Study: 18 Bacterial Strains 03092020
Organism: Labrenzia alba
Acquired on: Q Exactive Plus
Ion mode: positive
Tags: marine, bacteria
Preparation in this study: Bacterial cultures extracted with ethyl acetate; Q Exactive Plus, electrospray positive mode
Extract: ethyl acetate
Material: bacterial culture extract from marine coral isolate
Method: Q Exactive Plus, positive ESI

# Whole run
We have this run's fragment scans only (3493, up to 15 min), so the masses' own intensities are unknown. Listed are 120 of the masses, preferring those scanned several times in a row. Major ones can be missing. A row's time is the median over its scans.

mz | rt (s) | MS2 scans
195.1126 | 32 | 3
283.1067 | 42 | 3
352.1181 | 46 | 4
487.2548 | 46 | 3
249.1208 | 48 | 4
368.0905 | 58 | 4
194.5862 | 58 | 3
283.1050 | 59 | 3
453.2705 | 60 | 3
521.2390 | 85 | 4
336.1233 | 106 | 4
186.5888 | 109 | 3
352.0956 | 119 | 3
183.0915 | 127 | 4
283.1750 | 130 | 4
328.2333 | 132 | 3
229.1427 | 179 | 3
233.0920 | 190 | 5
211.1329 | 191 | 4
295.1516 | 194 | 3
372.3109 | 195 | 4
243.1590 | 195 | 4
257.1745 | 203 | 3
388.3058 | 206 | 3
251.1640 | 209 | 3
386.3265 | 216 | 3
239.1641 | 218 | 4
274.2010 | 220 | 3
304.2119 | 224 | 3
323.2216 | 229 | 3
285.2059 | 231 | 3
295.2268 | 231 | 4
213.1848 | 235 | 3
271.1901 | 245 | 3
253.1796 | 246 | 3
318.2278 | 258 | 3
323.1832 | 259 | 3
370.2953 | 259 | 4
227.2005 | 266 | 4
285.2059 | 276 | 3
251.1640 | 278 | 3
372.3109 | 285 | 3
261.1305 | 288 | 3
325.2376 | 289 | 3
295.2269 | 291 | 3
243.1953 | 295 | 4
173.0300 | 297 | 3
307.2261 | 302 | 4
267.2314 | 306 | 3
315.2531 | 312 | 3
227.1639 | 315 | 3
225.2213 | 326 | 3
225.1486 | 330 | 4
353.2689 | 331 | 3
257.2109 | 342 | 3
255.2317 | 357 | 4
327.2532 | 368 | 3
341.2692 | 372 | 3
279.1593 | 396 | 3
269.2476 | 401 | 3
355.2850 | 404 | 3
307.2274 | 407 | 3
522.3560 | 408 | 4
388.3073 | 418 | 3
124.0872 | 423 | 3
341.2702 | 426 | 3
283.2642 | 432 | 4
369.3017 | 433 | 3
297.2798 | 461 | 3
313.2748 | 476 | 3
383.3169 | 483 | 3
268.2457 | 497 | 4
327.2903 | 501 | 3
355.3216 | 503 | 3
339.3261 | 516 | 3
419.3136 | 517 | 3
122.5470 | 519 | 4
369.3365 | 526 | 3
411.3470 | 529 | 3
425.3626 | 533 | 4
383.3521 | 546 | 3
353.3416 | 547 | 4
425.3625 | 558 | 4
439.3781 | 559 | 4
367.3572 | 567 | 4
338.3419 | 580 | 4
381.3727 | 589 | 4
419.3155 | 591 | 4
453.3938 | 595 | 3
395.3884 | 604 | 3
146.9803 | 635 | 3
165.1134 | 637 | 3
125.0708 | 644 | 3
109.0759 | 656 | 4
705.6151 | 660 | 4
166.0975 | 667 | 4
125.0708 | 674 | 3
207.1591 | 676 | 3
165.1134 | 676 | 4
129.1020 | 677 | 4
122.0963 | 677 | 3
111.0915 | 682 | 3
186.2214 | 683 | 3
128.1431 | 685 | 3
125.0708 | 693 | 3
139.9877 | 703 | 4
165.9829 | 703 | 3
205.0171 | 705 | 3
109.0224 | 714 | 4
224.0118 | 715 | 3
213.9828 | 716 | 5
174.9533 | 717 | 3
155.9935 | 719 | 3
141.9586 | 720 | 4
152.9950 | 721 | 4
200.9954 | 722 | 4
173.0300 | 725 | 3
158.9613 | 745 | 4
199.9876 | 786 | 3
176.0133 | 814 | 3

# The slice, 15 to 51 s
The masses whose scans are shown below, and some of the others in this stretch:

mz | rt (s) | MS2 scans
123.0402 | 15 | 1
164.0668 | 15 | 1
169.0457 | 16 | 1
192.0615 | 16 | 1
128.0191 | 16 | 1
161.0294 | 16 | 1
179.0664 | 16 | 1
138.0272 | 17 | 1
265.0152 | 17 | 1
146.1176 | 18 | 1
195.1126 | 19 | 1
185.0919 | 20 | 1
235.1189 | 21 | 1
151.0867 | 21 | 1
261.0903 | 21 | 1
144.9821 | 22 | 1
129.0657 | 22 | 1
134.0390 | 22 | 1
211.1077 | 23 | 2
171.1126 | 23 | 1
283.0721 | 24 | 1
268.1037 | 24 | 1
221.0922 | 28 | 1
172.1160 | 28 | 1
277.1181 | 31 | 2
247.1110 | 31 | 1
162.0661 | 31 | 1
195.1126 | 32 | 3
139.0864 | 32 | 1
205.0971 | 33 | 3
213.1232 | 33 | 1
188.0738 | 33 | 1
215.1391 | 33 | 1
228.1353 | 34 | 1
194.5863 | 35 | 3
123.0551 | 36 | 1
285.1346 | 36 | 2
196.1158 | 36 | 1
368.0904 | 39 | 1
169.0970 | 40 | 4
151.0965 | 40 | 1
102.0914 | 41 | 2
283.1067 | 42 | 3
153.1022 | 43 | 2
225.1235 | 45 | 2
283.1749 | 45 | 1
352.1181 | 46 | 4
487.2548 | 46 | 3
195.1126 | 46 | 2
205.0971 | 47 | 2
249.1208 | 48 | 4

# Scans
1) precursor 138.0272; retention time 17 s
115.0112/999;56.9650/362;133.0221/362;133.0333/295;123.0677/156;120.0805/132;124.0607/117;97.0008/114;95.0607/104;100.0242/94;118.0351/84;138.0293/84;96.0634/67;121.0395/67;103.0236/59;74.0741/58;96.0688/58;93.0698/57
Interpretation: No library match. Formula: undetermined.

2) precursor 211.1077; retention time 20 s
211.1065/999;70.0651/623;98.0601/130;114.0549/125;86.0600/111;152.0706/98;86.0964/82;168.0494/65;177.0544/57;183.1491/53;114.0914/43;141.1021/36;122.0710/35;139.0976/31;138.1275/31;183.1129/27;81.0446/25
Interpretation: C10H15N2O3+; most likely C10H14N2O3 as [M+H]+. No structure assigned. Estimated probability 0.93.
Peak formulas, by exact mass: m/z 70.0651 C4H8N+; m/z 81.0446 C4H5N2+; m/z 86.0600 C4H8NO+; m/z 86.0964 C5H12N+; m/z 98.0601 C5H8NO+; m/z 114.0549 C5H8NO2+; m/z 114.0914 C6H12NO+; m/z 141.1021 C7H13N2O+; m/z 152.0706 C8H10NO2+; m/z 183.1129 C9H15N2O2+; m/z 211.1065 C10H15N2O3+ (precursor)
Candidates for C10H14N2O3 [M+H]+, with the chance of each: Cyclic-Pro-hyp, O=C1C2CC(O)CN2C(=O)C2CCCN12 (35%); something else (65%)

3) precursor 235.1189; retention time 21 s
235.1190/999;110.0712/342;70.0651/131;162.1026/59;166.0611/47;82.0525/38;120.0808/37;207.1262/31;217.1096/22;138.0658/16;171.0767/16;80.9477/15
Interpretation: Ion formula C11H15N4O2+; adduct and structure open. Estimated probability 1.00.
Peak formulas, by exact mass: m/z 70.0651 C4H8N+; m/z 110.0712 C5H8N3+; m/z 120.0808 C8H10N+; m/z 138.0658 C6H8N3O+; m/z 162.1026 C9H12N3+; m/z 166.0611 C7H8N3O2+; m/z 235.1190 C11H15N4O2+ (precursor)

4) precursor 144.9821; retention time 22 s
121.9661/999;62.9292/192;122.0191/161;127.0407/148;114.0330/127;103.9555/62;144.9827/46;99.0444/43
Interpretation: Reads as inorganic or metal-containing ion. Estimated probability 0.80.

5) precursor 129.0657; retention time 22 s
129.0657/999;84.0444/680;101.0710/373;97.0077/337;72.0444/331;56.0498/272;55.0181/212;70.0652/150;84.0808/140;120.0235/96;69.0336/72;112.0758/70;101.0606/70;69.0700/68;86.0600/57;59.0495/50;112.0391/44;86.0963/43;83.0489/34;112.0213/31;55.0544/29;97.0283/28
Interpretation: Ion formula C5H9N2O2+; adduct and structure open. Estimated probability 1.00.
Peak formulas, by exact mass: m/z 55.0181 C3H3O+; m/z 55.0544 C4H7+; m/z 56.0498 C3H6N+; m/z 59.0495 C3H7O+; m/z 69.0336 C4H5O+; m/z 70.0652 C4H8N+; m/z 72.0444 C3H6NO+; m/z 84.0444 C4H6NO+; m/z 86.0600 C4H8NO+; m/z 101.0710 C4H9N2O+; m/z 112.0391 C5H6NO2+; m/z 129.0657 C5H9N2O2+ (precursor)

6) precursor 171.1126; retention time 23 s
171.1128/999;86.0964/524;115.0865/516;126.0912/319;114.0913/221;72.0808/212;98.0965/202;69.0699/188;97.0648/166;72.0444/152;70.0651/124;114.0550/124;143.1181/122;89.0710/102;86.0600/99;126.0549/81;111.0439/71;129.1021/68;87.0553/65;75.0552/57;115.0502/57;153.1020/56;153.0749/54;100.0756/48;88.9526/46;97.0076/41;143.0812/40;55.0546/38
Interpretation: Ion formula C8H15N2O2+; adduct and structure open. Estimated probability 1.00.
Peak formulas, by exact mass: m/z 55.0546 C4H7+; m/z 69.0699 C5H9+; m/z 70.0651 C4H8N+; m/z 72.0444 C3H6NO+; m/z 72.0808 C4H10N+; m/z 75.0552 C2H7N2O+; m/z 86.0600 C4H8NO+; m/z 86.0964 C5H12N+; m/z 87.0553 C3H7N2O+; m/z 89.0710 C3H9N2O+; m/z 97.0648 C6H9O+; m/z 98.0965 C6H12N+; m/z 100.0756 C5H10NO+; m/z 111.0439 C6H7O2+; m/z 114.0550 C5H8NO2+; m/z 114.0913 C6H12NO+; m/z 115.0502 C4H7N2O2+; m/z 115.0865 C5H11N2O+; m/z 126.0549 C6H8NO2+; m/z 126.0912 C7H12NO+; m/z 129.1021 C6H13N2O+; m/z 143.0812 C6H11N2O2+; m/z 143.1181 C7H15N2O+; m/z 153.1020 C8H13N2O+; m/z 171.1128 C8H15N2O2+ (precursor)

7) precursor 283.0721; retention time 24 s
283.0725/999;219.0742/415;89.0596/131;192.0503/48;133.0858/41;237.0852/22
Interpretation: C10H16N2NaO4S+; most likely C10H16N2O4S as [M+Na]+. No structure assigned. Estimated probability 0.92.
Peak formulas, by exact mass: m/z 89.0596 C4H9O2+; m/z 133.0858 C6H13O3+; m/z 192.0503 C7H9N2NaO3+•; m/z 219.0742 C9H12N2NaO3+; m/z 237.0852 C9H14N2NaO4+; m/z 283.0725 C10H16N2NaO4S+ (precursor)

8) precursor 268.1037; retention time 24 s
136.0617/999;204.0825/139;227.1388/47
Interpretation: Ion formula probably C10H14N5O4+. Estimated probability 0.83.
Peak formulas, by exact mass: m/z 136.0617 C5H6N5+
Candidates for C10H13N5O4 [M+H]+, with the chance of each: 2-(hydroxymethyl)-5-(2-imino-1H-purin-9-yl)oxolane-3,4-diol, N=c1nc2c(c[nH]1)ncn2C1OC(CO)C(O)C1O (9%); Adenosine, Nc1ncnc2c1ncn2C1OC(CO)C(O)C1O (6%); 2-(6-aminopurin-9-yl)oxane-3,4,5-triol, Nc1ncnc2c1ncn2C1OCC(O)C(O)C1O (4%); something else (81%)

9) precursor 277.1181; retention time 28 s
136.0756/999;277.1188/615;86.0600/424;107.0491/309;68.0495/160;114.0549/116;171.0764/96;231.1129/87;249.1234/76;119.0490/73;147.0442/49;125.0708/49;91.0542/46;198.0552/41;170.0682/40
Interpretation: Ion formula C14H17N2O4+; adduct and structure open. Estimated probability 1.00.
Peak formulas, by exact mass: m/z 68.0495 C4H6N+; m/z 86.0600 C4H8NO+; m/z 91.0542 C7H7+; m/z 107.0491 C7H7O+; m/z 114.0549 C5H8NO2+; m/z 119.0490 C8H7O+; m/z 125.0708 C6H9N2O+; m/z 136.0756 C8H10NO+; m/z 147.0442 C9H7O2+; m/z 171.0764 C7H11N2O3+; m/z 198.0552 C12H8NO2+; m/z 231.1129 C13H15N2O2+; m/z 249.1234 C13H17N2O3+; m/z 277.1188 C14H17N2O4+ (precursor)

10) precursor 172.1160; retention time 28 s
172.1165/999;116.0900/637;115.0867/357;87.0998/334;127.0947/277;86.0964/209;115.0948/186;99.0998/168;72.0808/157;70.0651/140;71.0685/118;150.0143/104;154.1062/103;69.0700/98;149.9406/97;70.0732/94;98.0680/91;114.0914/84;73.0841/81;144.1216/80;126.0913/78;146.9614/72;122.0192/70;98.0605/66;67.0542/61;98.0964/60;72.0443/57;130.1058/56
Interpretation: Ion formula C8H15N2O2+; adduct and structure open. What was isolated is the M+1 isotope of that ion.

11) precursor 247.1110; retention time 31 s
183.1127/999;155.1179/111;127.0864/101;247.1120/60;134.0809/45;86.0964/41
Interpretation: C10H19N2O3S+; most likely C10H18N2O3S as [M+H]+. No structure assigned. Estimated probability 0.99. Likely class: Carboxylic acids and derivatives.
Peak formulas, by exact mass: m/z 86.0964 C5H12N+; m/z 127.0864 C6H11N2O+; m/z 134.0809 C5H12NO3+; m/z 155.1179 C8H15N2O+; m/z 183.1127 C9H15N2O2+; m/z 247.1120 C10H19N2O3S+ (precursor)

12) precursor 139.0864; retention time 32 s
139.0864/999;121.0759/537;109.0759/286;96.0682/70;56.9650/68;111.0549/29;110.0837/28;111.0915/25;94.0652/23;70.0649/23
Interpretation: C7H11N2O+; most likely C7H10N2O as [M+H]+. No structure assigned. Estimated probability 0.90.
Peak formulas, by exact mass: m/z 70.0649 C4H8N+; m/z 94.0652 C6H8N+; m/z 109.0759 C6H9N2+; m/z 111.0549 C5H7N2O+; m/z 111.0915 C6H11N2+; m/z 121.0759 C7H9N2+; m/z 139.0864 C7H11N2O+ (precursor)
Candidates for C7H10N2O [M+H]+, with the chance of each: 2-(3-methylpyrazin-2-yl)ethanol, Cc1nccnc1CCO (30%); 2-(6-methylpyrazin-2-yl)ethanol, Cc1cncc(CCO)n1 (21%); 2-(5-methylpyrazin-2-yl)ethanol, Cc1cnc(CCO)cn1 (5%); 3-(2-methyl-1H-imidazol-5-yl)prop-2-en-1-ol, Cc1ncc(C=CCO)[nH]1 (3%); something else (41%)

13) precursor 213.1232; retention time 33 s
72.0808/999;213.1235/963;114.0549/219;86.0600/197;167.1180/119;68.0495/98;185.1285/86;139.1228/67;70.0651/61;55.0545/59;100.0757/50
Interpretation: C10H17N2O3+; most likely C10H16N2O3 as [M+H]+. No structure assigned. Estimated probability 0.96. Likely class: Carboxylic acids and derivatives.
Peak formulas, by exact mass: m/z 55.0545 C4H7+; m/z 68.0495 C4H6N+; m/z 70.0651 C4H8N+; m/z 72.0808 C4H10N+; m/z 86.0600 C4H8NO+; m/z 100.0757 C5H10NO+; m/z 114.0549 C5H8NO2+; m/z 139.1228 C8H15N2+; m/z 167.1180 C9H15N2O+; m/z 185.1285 C9H17N2O2+; m/z 213.1235 C10H17N2O3+ (precursor)
Candidates for C10H16N2O3 [M+H]+, with the chance of each: CC(C)C1NC(=O)C2CC(O)CN2C1=O (24%); CC(C)C1NC(=O)C2C(O)CCN2C1=O (9%); CC(C)C1N=C(O)C2CCC(O)N2C1=O (in silico) (5%); something else (62%)

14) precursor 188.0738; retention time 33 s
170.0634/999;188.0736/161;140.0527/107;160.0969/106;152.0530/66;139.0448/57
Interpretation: C8H14NO2S+; most likely C8H13NO2S as [M+H]+. No structure assigned. Estimated probability 0.98. Likely class: Azoles.
Peak formulas, by exact mass: m/z 140.0527 C7H10NS+; m/z 152.0530 C8H10NS+; m/z 170.0634 C8H12NOS+; m/z 188.0736 C8H14NO2S+ (precursor)

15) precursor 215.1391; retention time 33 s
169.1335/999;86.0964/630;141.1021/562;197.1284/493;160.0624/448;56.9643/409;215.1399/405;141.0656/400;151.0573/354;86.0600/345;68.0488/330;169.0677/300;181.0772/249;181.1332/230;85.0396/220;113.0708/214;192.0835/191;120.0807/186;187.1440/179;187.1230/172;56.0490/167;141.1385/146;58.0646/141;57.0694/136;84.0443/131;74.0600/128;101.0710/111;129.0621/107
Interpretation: Ion formula C10H19N2O3+; adduct and structure open. Estimated probability 0.99.
Peak formulas, by exact mass: m/z 56.0490 C3H6N+; m/z 57.0694 C4H9+; m/z 58.0646 C3H8N+; m/z 68.0488 C4H6N+; m/z 74.0600 C3H8NO+; m/z 84.0443 C4H6NO+; m/z 85.0396 C3H5N2O+; m/z 86.0600 C4H8NO+; m/z 86.0964 C5H12N+; m/z 101.0710 C4H9N2O+; m/z 113.0708 C5H9N2O+; m/z 120.0807 C8H10N+; m/z 141.0656 C6H9N2O2+; m/z 141.1021 C7H13N2O+; m/z 141.1385 C8H17N2+; m/z 169.1335 C9H17N2O+; m/z 187.1440 C9H19N2O2+; m/z 197.1284 C10H17N2O2+; m/z 215.1399 C10H19N2O3+ (precursor)
Candidates for C10H18N2O3 [M+H]+, with the chance of each: CC(C)CC1NC(=O)C(C(C)O)NC1=O (22%); 3-butan-2-yl-6-(1-hydroxyethyl)piperazine-2,5-dione, CCC(C)C1NC(=O)C(C(C)O)NC1=O (in silico) (4%); something else (74%)

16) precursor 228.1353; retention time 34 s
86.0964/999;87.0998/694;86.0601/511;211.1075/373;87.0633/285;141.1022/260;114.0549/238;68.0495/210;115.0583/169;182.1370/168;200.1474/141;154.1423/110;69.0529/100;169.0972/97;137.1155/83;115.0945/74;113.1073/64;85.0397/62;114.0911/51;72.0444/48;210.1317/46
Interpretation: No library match. Formula: undetermined. Low-mass fragments fit 169.0972 C8H13N2O2+, 141.1022 C7H13N2O+, 114.0549 C5H8NO2+, 113.1073 C6H13N2+, 86.0964 C5H12N+, 86.0601 C4H8NO+, 85.0397 C3H5N2O+, 68.0495 C4H6N+. Often a marker: 86.0964 (leucine or isoleucine immonium); isomers are possible.

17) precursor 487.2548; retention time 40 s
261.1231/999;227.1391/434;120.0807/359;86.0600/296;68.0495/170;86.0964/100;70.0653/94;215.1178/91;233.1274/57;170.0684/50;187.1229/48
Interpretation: Ion formula C25H35N4O6+; adduct and structure open. Estimated probability 0.94. Likely class: Carboxylic acids and derivatives.
Peak formulas, by exact mass: m/z 68.0495 C4H6N+; m/z 70.0653 C4H8N+; m/z 86.0600 C4H8NO+; m/z 86.0964 C5H12N+; m/z 120.0807 C8H10N+; m/z 187.1229 C12H15N2+; m/z 215.1178 C13H15N2O+; m/z 227.1391 C11H19N2O3+; m/z 233.1274 C13H17N2O2+; m/z 261.1231 C14H17N2O3+

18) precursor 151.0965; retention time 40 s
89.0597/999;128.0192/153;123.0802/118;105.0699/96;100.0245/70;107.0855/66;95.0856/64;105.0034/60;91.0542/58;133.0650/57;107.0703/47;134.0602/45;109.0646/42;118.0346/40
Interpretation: C6H15O4+; most likely C6H14O4 as [M+H]+. No structure assigned. Estimated probability 0.97.
Peak formulas, by exact mass: m/z 89.0597 C4H9O2+; m/z 107.0703 C4H11O3+
Candidates for C6H14O4 [M+H]+, with the chance of each: Triethylene glycol, OCCOCCOCCO (62%); something else (38%)

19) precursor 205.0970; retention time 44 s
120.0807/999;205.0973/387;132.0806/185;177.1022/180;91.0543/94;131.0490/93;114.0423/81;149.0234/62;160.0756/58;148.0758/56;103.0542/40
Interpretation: Ion formula C11H13N2O2+; adduct and structure open. Estimated probability 1.00.
Peak formulas, by exact mass: m/z 91.0543 C7H7+; m/z 103.0542 C8H7+; m/z 120.0807 C8H10N+; m/z 131.0490 C9H7O+; m/z 132.0806 C9H10N+; m/z 148.0758 C9H10NO+; m/z 160.0756 C10H10NO+; m/z 177.1022 C10H13N2O+; m/z 205.0973 C11H13N2O2+ (precursor)

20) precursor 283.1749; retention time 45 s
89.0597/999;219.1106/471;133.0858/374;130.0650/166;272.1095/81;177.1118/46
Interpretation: [M+H]+ of C12H26O7; best candidate, uncertain: Hexaethylene glycol, OCCOCCOCCOCCOCCOCCO. This scan alone may not settle the call. Estimated probability 0.52.
Peak formulas, by exact mass: m/z 89.0597 C4H9O2+; m/z 133.0858 C6H13O3+; m/z 177.1118 C8H17O4+
Candidates for C12H26O7 [M+H]+, with the chance of each: Hexaethylene glycol, OCCOCCOCCOCCOCCOCCO (52%); something else (48%)

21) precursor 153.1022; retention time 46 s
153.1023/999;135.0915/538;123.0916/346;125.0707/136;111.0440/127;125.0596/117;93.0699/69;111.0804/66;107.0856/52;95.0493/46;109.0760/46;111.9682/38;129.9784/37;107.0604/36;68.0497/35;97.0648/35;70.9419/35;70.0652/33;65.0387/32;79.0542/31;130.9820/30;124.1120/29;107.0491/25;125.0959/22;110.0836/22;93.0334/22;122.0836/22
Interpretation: Ion formula C8H13N2O+; adduct and structure open. Estimated probability 0.98.
Peak formulas, by exact mass: m/z 65.0387 C5H5+; m/z 68.0497 C4H6N+; m/z 70.0652 C4H8N+; m/z 79.0542 C6H7+; m/z 93.0334 C6H5O+; m/z 93.0699 C7H9+; m/z 95.0493 C6H7O+; m/z 97.0648 C6H9O+; m/z 107.0491 C7H7O+; m/z 107.0604 C6H7N2+; m/z 109.0760 C6H9N2+; m/z 111.0804 C7H11O+; m/z 123.0916 C7H11N2+; m/z 125.0707 C6H9N2O+; m/z 135.0915 C8H11N2+; m/z 153.1023 C8H13N2O+ (precursor)

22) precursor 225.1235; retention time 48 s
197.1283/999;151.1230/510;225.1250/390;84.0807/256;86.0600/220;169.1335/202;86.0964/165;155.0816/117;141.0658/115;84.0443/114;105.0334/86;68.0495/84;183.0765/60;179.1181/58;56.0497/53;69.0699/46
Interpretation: C11H17N2O3+; most likely C11H16N2O3 as [M+H]+. No structure assigned. Estimated probability 0.78.
Peak formulas, by exact mass: m/z 56.0497 C3H6N+; m/z 68.0495 C4H6N+; m/z 69.0699 C5H9+; m/z 84.0443 C4H6NO+; m/z 84.0807 C5H10N+; m/z 86.0600 C4H8NO+; m/z 86.0964 C5H12N+; m/z 105.0334 C7H5O+; m/z 141.0658 C6H9N2O2+; m/z 151.1230 C9H15N2+; m/z 155.0816 C7H11N2O2+; m/z 169.1335 C9H17N2O+; m/z 179.1181 C10H15N2O+; m/z 183.0765 C8H11N2O3+; m/z 197.1283 C10H17N2O2+; m/z 225.1250 C11H17N2O3+ (precursor)
Candidates for C11H16N2O3 [M+H]+, with the chance of each: CC(C)C=C1NC(=O)C2CC(O)CN2C1=O (in silico) (16%); something else (84%)

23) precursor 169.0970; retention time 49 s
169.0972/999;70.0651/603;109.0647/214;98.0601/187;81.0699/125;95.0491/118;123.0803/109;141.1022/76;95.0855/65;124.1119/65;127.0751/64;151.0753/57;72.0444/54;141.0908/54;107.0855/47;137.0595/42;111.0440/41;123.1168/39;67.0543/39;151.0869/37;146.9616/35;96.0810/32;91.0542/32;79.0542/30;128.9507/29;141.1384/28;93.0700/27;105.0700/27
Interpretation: Ion formula C8H13N2O2+; adduct and structure open. Estimated probability 0.99.
Peak formulas, by exact mass: m/z 67.0543 C5H7+; m/z 70.0651 C4H8N+; m/z 72.0444 C3H6NO+; m/z 79.0542 C6H7+; m/z 81.0699 C6H9+; m/z 91.0542 C7H7+; m/z 93.0700 C7H9+; m/z 95.0491 C6H7O+; m/z 95.0855 C7H11+; m/z 96.0810 C6H10N+; m/z 98.0601 C5H8NO+; m/z 109.0647 C7H9O+; m/z 111.0440 C6H7O2+; m/z 127.0751 C7H11O2+; m/z 141.1022 C7H13N2O+; m/z 151.0869 C8H11N2O+; m/z 169.0972 C8H13N2O2+ (precursor)

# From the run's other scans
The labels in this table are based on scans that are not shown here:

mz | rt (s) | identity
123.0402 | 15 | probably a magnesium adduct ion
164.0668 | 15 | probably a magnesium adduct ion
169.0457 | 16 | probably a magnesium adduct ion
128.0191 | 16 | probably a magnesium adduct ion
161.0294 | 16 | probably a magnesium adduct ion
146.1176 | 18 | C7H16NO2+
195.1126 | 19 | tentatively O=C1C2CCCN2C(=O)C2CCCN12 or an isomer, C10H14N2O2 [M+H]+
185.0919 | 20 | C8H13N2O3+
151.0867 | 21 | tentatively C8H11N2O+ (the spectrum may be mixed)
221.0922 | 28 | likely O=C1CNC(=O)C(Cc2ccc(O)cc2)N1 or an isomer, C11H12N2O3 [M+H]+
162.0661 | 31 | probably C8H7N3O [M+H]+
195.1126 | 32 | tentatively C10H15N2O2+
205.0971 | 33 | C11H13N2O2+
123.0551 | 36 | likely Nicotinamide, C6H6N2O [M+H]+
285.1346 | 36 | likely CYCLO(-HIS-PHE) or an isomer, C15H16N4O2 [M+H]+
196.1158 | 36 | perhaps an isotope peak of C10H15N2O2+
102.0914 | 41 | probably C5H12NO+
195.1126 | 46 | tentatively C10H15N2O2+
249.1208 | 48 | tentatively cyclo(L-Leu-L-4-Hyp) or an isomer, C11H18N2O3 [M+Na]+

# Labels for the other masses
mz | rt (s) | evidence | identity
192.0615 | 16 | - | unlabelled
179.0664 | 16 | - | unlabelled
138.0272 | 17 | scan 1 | unlabelled
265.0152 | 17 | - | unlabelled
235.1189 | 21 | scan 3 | C11H15N4O2+
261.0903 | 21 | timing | probably [M+H]+ of the molecule that gives 283.0721 (C10H16N2O4S)
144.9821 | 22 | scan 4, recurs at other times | probably an inorganic or metal-containing ion (perhaps background, or a peak's tail)
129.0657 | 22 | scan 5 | C5H9N2O2+
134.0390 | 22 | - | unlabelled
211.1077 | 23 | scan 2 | probably C10H14N2O3 [M+H]+
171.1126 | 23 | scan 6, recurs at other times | C8H15N2O2+ (perhaps background, or a peak's tail)
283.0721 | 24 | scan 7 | probably C10H16N2O4S [M+Na]+
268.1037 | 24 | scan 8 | tentatively C10H14N5O4+
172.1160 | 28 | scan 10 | perhaps an isotope peak of C8H15N2O2+
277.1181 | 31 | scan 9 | C14H17N2O4+
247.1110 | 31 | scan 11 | probably C10H18N2O3S [M+H]+
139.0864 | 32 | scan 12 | probably C7H10N2O [M+H]+
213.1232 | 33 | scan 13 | probably C10H16N2O3 [M+H]+
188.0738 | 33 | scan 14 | probably C8H13NO2S [M+H]+
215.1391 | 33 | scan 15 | C10H19N2O3+
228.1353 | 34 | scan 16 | unlabelled
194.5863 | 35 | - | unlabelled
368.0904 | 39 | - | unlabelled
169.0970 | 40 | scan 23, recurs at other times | C8H13N2O2+ (perhaps background, or a peak's tail)
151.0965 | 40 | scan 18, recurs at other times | probably C6H14O4 [M+H]+ (perhaps background, or a peak's tail)
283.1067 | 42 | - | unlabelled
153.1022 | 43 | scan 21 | C8H13N2O+
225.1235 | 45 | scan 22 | probably C11H16N2O3 [M+H]+
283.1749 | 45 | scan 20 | tentatively Hexaethylene glycol, C12H26O7 [M+H]+, usually a lab contaminant
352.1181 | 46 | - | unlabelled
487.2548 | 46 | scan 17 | C25H35N4O6+
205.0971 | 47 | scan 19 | C11H13N2O2+

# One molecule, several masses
- At 24 s, 2 masses probably come from one molecule, C10H16N2O4S: 283.0721 [M+Na]+ and 261.0903 [M+H]+.